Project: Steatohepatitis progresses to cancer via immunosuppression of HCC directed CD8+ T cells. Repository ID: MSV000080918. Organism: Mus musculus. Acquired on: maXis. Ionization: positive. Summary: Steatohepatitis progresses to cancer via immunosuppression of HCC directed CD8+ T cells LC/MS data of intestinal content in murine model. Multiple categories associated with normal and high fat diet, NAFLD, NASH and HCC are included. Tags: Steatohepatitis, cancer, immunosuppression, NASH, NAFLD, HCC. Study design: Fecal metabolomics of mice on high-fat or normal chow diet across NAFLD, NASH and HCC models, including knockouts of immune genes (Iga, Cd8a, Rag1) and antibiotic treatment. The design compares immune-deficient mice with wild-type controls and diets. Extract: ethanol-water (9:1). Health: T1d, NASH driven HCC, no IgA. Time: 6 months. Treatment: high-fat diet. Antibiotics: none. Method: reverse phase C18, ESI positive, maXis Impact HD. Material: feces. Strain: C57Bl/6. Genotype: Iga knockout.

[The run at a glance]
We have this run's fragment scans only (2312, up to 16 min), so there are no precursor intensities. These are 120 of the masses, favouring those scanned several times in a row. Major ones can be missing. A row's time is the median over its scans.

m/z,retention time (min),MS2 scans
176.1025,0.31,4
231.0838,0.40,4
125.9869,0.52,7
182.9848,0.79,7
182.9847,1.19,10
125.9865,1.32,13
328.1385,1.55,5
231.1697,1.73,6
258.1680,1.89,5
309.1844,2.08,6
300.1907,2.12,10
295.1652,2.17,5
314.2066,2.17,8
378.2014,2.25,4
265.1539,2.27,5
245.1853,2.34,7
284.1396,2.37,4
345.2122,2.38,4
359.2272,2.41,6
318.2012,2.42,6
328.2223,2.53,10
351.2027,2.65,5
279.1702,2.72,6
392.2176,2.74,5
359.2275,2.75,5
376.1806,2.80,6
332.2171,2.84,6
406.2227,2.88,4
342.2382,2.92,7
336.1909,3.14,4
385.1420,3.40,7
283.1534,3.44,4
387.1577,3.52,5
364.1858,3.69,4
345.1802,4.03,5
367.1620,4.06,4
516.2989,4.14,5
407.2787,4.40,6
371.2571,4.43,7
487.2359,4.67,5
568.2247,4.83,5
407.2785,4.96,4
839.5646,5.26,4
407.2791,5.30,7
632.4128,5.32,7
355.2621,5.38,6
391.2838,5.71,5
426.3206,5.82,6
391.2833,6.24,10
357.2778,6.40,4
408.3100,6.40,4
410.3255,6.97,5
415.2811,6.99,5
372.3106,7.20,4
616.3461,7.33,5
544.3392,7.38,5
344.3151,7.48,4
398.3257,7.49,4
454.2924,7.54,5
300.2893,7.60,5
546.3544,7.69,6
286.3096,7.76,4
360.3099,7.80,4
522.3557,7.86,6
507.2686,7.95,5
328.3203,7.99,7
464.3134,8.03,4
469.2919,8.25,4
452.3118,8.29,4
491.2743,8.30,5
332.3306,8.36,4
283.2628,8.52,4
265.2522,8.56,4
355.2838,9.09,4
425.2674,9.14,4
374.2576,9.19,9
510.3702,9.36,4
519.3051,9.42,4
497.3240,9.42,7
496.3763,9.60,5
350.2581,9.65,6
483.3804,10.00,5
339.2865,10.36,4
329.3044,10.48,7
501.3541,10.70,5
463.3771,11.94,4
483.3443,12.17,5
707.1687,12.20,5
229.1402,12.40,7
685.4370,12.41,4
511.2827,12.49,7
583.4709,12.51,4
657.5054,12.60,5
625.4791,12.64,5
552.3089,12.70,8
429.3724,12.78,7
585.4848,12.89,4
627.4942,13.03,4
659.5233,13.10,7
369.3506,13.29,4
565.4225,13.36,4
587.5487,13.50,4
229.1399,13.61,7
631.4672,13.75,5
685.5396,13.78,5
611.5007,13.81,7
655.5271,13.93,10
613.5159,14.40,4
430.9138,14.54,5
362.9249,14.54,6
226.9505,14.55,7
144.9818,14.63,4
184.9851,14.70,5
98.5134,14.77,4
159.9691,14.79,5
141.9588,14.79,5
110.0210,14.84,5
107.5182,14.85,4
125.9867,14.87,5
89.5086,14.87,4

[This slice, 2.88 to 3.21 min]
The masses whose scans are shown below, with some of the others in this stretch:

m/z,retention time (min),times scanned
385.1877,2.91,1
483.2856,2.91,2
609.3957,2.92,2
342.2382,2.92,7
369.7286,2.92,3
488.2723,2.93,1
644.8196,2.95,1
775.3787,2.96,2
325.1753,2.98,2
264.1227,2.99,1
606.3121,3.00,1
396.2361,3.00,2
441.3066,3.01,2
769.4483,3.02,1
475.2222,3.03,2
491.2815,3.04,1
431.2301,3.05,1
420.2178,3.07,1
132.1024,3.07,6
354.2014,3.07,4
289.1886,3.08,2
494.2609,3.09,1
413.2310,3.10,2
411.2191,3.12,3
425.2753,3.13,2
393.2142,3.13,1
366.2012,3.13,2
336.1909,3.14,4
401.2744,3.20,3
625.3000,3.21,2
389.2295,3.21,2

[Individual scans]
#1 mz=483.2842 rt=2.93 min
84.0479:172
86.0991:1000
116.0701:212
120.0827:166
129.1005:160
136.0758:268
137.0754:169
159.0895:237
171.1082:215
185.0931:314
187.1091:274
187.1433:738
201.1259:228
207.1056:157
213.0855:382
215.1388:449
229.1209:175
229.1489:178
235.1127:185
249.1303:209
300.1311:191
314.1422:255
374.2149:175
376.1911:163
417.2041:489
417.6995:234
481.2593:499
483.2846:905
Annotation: Fragments with one fitting formula: 136.0758 C8H10NO+, 116.0701 C5H10NO2+.

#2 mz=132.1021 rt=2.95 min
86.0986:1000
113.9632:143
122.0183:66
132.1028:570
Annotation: Composition C6H14NO2+; not identified further. This scan alone may not settle the call.

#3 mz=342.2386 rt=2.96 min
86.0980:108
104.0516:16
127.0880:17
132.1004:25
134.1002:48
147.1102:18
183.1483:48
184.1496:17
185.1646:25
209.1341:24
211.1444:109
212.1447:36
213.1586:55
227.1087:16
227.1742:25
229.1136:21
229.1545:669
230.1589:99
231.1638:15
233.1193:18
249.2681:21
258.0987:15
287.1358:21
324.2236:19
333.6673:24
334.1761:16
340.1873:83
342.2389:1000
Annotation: C17H32N3O4+; most likely C17H31N3O4 as [M+H]+. No structure assigned. This scan alone may not settle the call. Estimated probability 0.86.
Chance of each structure for C17H31N3O4 [M+H]+: diprotin A, CCC(C)C(N)C(=O)N1CCCC1C(=O)NC(C(=O)O)C(C)CC (0.19) | Ile-Ile-Pro, CCC(C)C(N)C(=O)NC(C(=O)N1CCCC1C(=O)O)C(C)CC (0.05) | Leu-Ile-Pro, CCC(C)C(NC(=O)C(N)CC(C)C)C(=O)N1CCCC1C(=O)O (0.04) | CCC(C)C(N)C(=O)N1CCC(C(=O)NC(C(=O)O)C(C)C)CC1 (0.04) | Ile-Leu-Pro, CCC(C)C(N)C(=O)NC(CC(C)C)C(=O)N1CCCC1C(=O)O (0.04) | none of these (0.64)
Assigned peaks: 342.2389: C17H32N3O4+ precursor | 229.1545: C11H21N2O3+ | 213.1586: C11H21N2O2+ | 211.1444: C11H19N2O2+ | 183.1483: C10H19N2O+

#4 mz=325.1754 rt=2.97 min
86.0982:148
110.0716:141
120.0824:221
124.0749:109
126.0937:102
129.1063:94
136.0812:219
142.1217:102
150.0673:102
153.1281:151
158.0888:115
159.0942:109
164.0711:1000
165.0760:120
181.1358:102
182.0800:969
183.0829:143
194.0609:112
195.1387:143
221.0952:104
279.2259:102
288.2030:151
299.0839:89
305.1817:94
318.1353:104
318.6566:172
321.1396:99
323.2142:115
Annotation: Ion formula probably C16H25N2O5+. This ion alone may not settle the call. Estimated probability 0.71.
Assigned peaks: 195.1387: C12H19O2+ | 182.0800: C9H12NO3+ | 164.0711: C9H10NO2+ | 153.1281: C10H17O+ | 150.0673: C9H10O2+• | 142.1217: C8H16NO+ | 124.0749: C7H10NO+

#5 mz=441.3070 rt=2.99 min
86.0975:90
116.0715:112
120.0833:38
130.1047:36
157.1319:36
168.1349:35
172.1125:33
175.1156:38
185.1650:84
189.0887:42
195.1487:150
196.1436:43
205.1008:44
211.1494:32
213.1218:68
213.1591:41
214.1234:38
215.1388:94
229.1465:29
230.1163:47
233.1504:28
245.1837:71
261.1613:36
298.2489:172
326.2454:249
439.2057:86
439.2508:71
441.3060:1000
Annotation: C22H41N4O5+; most likely C22H40N4O5 as [M+H]+. No structure assigned. This scan alone may not settle the call. Estimated probability 0.88.
Assigned peaks: 441.3060: C22H41N4O5+ precursor | 298.2489: C16H32N3O2+ | 233.1504: C10H21N2O4+ | 229.1465: C15H19NO+• | 215.1388: C10H19N2O3+ | 214.1234: C14H16NO+ | 213.1591: C11H21N2O2+ | 205.1008: C16H13+ | 196.1436: C10H18N3O+ | 195.1487: C11H19N2O+ | 189.0887: C10H11N3O+• | 185.1650: C10H21N2O+ | 172.1125: C12H14N+

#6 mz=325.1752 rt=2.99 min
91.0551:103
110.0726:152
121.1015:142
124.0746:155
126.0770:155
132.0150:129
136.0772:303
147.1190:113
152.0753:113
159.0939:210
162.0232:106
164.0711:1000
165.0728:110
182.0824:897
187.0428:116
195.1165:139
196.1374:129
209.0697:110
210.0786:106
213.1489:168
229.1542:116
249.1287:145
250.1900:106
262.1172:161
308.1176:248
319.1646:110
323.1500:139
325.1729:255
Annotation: Ion formula probably C16H25N2O5+.

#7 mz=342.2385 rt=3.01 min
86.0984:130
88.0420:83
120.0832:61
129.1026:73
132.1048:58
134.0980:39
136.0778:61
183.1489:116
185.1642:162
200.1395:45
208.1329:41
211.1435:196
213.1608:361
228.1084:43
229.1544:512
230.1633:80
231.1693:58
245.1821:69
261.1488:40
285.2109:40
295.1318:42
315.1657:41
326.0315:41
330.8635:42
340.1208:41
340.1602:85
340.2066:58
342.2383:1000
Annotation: C17H32N3O4+; most likely C17H31N3O4 as [M+H]+. No structure assigned. This scan alone may not settle the call. Estimated probability 0.78.
Chance of each structure for C17H31N3O4 [M+H]+: Leu-Pro-Ile, CCC(C)C(NC(=O)C1CCCN1C(=O)C(N)CC(C)C)C(=O)O (0.04) | diprotin A, CCC(C)C(N)C(=O)N1CCCC1C(=O)NC(C(=O)O)C(C)CC (0.04) | Leu-Pro-Leu, CC(C)CC(N)C(=O)N1CCCC1C(=O)NC(CC(C)C)C(=O)O (0.03) | none of these (0.89)
Assigned peaks: 342.2383: C17H32N3O4+ precursor | 231.1693: C11H23N2O3+ | 229.1544: C11H21N2O3+ | 211.1435: C11H19N2O2+ | 208.1329: C12H18NO2+ | 200.1395: C9H18N3O2+ | 185.1642: C10H21N2O+ | 183.1489: C10H19N2O+ | 129.1026: C6H13N2O+

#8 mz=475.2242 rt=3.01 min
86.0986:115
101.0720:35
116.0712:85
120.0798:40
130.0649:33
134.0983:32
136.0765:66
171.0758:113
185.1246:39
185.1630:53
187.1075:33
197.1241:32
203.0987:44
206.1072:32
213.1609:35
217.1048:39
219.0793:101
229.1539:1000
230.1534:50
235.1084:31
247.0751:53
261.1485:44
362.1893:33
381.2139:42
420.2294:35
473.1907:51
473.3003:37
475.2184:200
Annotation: Fragments with one fitting formula: 171.0758 C7H11N2O3+, 116.0712 C5H10NO2+.

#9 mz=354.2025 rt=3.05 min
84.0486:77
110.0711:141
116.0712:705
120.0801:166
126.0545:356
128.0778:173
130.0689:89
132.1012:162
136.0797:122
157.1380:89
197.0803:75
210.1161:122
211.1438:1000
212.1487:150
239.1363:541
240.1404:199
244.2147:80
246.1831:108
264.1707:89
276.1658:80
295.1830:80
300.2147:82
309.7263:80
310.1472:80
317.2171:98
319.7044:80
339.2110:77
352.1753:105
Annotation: C17H28N3O5+; most likely C17H27N3O5 as [M+H]+. No structure assigned. This scan alone may not settle the call. Estimated probability 0.91.
Chance of each structure for C17H27N3O5 [M+H]+: CCC(C)C(NC(=O)C1CCCN1C=O)C(=O)N1CCCC1C(=O)O (in silico) (0.11) | CC(C)CC(NC(=O)C1CCCN1C=O)C(=O)N1CCCC1C(=O)O (in silico) (0.06) | none of these (0.83)
Assigned peaks: 264.1707: C14H22N3O2+ | 211.1438: C11H19N2O2+ | 197.0803: C10H13O4+ | 132.1012: C6H14NO2+ | 126.0545: C6H8NO2+ | 120.0801: C8H10N+ | 116.0712: C5H10NO2+ | 110.0711: C5H8N3+

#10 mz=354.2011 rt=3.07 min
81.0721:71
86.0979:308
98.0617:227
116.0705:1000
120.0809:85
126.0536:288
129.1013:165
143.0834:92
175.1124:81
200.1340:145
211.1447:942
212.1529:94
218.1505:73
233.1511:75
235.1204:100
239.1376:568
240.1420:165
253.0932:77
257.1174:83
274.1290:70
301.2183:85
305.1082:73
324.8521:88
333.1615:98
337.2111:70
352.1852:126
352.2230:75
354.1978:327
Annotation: C17H28N3O5+; most likely C17H27N3O5 as [M+H]+. No structure assigned. Estimated probability 0.92.
Chance of each structure for C17H27N3O5 [M+H]+: CCC(C)C(NC(=O)C1CCCN1C=O)C(=O)N1CCCC1C(=O)O (in silico) (0.12) | CC(C)CC(NC(=O)C1CCCN1C=O)C(=O)N1CCCC1C(=O)O (in silico) (0.06) | none of these (0.82)
Assigned peaks: 354.1978: C17H28N3O5+ precursor | 257.1174: C16H17O3+ | 218.1505: C9H20N3O3+ | 211.1447: C11H19N2O2+ | 175.1124: C12H15O+ | 129.1013: C6H13N2O+ | 120.0809: C8H10N+ | 116.0705: C5H10NO2+

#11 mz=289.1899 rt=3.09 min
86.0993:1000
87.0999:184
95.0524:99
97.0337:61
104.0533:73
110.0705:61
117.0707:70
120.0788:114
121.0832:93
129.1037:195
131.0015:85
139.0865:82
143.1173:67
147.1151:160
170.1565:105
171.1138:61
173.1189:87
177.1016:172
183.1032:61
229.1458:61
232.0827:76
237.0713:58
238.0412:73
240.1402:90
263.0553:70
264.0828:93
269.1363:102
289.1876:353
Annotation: Ion formula probably C17H25N2O2+. Some main peaks are unassigned, so the spectrum may be mixed.

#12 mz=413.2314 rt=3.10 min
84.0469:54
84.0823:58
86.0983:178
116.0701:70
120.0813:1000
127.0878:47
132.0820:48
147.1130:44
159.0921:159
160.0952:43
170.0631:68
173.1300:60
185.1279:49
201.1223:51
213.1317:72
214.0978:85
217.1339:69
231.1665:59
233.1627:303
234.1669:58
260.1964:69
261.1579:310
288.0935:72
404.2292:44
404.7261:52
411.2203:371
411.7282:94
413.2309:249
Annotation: Fragments with one fitting formula: 159.0921 C10H11N2+, 120.0813 C8H10N+, 116.0701 C5H10NO2+.

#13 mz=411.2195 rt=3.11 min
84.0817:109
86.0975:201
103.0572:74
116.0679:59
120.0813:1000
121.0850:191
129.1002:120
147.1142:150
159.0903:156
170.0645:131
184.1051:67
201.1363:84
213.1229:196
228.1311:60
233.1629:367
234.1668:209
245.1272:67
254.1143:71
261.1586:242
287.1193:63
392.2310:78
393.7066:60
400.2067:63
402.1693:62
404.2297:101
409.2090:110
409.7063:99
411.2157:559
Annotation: Fragments with one fitting formula: 120.0813 C8H10N+.

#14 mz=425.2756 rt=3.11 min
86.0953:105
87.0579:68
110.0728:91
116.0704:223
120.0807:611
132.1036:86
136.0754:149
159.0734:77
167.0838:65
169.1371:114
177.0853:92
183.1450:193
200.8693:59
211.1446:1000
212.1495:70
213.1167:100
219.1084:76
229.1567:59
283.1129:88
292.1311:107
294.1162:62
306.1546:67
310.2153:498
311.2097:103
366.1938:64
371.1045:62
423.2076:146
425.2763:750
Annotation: C21H37N4O5+; most likely C21H36N4O5 as [M+H]+. No structure assigned. Estimated probability 0.93.
Chance of each structure for C21H36N4O5 [M+H]+: CC(C)CC(N)C(=O)N1CCCC1C(=O)NC(C(=O)N1CCCC1C(=O)O)C(C)C (in silico) (0.09) | CCC(C)C(N)C(=O)N1CCCC1C(=O)NC(C(=O)N1CCCC1C(=O)O)C(C)C (in silico) (0.03) | none of these (0.88)
Assigned peaks: 425.2763: C21H37N4O5+ precursor | 311.2097: C17H29NO4+• | 310.2153: C19H26N4+• | 292.1311: C16H20O5+• | 219.1084: C7H15N4O4+ | 211.1446: C11H19N2O2+ | 136.0754: C8H10NO+ | 120.0807: C8H10N+ | 116.0704: C5H10NO2+

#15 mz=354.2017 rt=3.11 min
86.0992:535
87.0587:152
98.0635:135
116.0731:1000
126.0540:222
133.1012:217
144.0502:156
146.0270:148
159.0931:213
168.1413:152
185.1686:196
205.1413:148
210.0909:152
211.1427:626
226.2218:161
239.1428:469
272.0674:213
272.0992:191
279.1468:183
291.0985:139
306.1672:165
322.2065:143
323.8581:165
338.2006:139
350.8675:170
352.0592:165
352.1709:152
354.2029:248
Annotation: Ion formula probably C17H28N3O5+. Some main peaks are unassigned, so the spectrum may be mixed.

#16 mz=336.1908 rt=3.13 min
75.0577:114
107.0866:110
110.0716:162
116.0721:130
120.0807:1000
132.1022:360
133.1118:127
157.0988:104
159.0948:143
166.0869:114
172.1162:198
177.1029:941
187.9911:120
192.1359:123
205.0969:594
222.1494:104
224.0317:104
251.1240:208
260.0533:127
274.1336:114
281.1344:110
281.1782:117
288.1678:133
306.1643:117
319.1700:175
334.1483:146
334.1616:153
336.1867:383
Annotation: C17H26N3O4+; most likely C17H25N3O4 as [M+H]+. No structure assigned. Estimated probability 0.84.
Chance of each structure for C17H25N3O4 [M+H]+: Phe-Gly-Leu, CC(C)CC(NC(=O)CNC(=O)C(N)Cc1ccccc1)C(=O)O (0.20) | Gly-Phe-Leu, CC(C)CC(NC(=O)C(Cc1ccccc1)NC(=O)CN)C(=O)O (0.13) | Leu-Gly-Phe, CC(C)CC(N)C(=O)NCC(=O)NC(Cc1ccccc1)C(=O)O (0.10) | Gly-Phe-Ile, CCC(C)C(NC(=O)C(Cc1ccccc1)NC(=O)CN)C(=O)O (0.06) | Phe-Gly-Ile, CCC(C)C(NC(=O)CNC(=O)C(N)Cc1ccccc1)C(=O)O (0.06) | none of these (0.45)
Assigned peaks: 222.1494: C13H20NO2+ | 205.0969: C11H13N2O2+ | 177.1029: C10H13N2O+ | 166.0869: C9H12NO2+ | 132.1022: C6H14NO2+ | 120.0807: C8H10N+ | 110.0716: C5H8N3+

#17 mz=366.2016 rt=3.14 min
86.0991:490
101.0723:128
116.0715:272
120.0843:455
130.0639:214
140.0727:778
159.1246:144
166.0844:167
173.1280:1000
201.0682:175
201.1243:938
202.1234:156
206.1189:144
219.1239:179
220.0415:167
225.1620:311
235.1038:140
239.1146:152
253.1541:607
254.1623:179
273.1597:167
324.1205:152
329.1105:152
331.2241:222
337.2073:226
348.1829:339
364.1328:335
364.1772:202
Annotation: Ion formula probably C18H28N3O5+.

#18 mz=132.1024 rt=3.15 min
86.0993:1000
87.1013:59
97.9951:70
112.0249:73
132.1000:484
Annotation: Ion formula probably C6H14NO2+. This scan alone may not settle the call.

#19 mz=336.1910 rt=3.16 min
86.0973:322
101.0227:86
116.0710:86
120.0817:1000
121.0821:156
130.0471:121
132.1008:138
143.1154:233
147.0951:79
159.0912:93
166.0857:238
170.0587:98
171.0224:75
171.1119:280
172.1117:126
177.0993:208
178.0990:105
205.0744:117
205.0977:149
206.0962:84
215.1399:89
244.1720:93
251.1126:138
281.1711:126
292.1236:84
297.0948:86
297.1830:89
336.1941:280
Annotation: Ion formula probably C17H26N3O4+.

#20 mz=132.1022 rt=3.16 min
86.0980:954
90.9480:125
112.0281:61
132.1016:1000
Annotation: Ion formula probably C6H14NO2+.

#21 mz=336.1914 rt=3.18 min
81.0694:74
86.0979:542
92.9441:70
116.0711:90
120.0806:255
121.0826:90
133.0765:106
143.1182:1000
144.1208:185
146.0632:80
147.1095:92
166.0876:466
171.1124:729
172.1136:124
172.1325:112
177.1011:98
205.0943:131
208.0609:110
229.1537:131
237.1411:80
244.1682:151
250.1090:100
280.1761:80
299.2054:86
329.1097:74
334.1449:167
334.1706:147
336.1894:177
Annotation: C17H26N3O4+; most likely C17H25N3O4 as [M+H]+. No structure assigned. Estimated probability 0.95.
Chance of each structure for C17H25N3O4 [M+H]+: Gly-Leu-Phe, CC(C)CC(NC(=O)CN)C(=O)NC(Cc1ccccc1)C(=O)O (0.30) | Gly-Ile-Phe, CCC(C)C(NC(=O)CN)C(=O)NC(Cc1ccccc1)C(=O)O (0.07) | none of these (0.63)
Assigned peaks: 336.1894: C17H26N3O4+ precursor | 244.1682: C16H22NO+ | 229.1537: C11H21N2O3+ | 208.0609: C10H10NO4+ | 177.1011: C10H13N2O+ | 172.1325: C9H18NO2+ | 171.1124: C8H15N2O2+ | 143.1182: C7H15N2O+ | 133.0765: C8H9N2+ | 120.0806: C8H10N+ | 116.0711: C5H10NO2+ | 81.0694: C6H9+

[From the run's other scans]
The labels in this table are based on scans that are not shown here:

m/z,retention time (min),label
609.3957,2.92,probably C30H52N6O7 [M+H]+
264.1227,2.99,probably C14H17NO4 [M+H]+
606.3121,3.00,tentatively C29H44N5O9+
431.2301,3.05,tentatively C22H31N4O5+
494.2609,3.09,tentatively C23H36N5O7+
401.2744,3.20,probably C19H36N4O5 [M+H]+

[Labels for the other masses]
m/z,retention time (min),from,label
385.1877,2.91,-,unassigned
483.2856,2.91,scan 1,unassigned
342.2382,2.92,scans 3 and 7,probably C17H31N3O4 [M+H]+
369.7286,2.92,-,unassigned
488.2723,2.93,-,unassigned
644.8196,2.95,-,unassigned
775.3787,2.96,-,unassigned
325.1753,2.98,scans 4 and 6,tentatively C16H25N2O5+
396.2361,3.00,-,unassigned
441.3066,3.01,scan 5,probably C22H40N4O5 [M+H]+
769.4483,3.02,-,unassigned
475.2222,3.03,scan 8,unassigned
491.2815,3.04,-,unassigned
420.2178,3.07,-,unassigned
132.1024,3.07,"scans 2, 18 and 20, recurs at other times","probably C6H14NO2+ (perhaps background, or a peak's tail)"
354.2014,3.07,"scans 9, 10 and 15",probably C17H27N3O5 [M+H]+
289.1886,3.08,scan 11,tentatively C17H25N2O2+ (the spectrum may be mixed)
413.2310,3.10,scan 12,unassigned
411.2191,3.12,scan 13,unassigned
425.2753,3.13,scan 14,probably C21H36N4O5 [M+H]+
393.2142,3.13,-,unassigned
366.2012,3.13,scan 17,tentatively C18H28N3O5+
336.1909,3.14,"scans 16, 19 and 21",probably C17H25N3O4 [M+H]+
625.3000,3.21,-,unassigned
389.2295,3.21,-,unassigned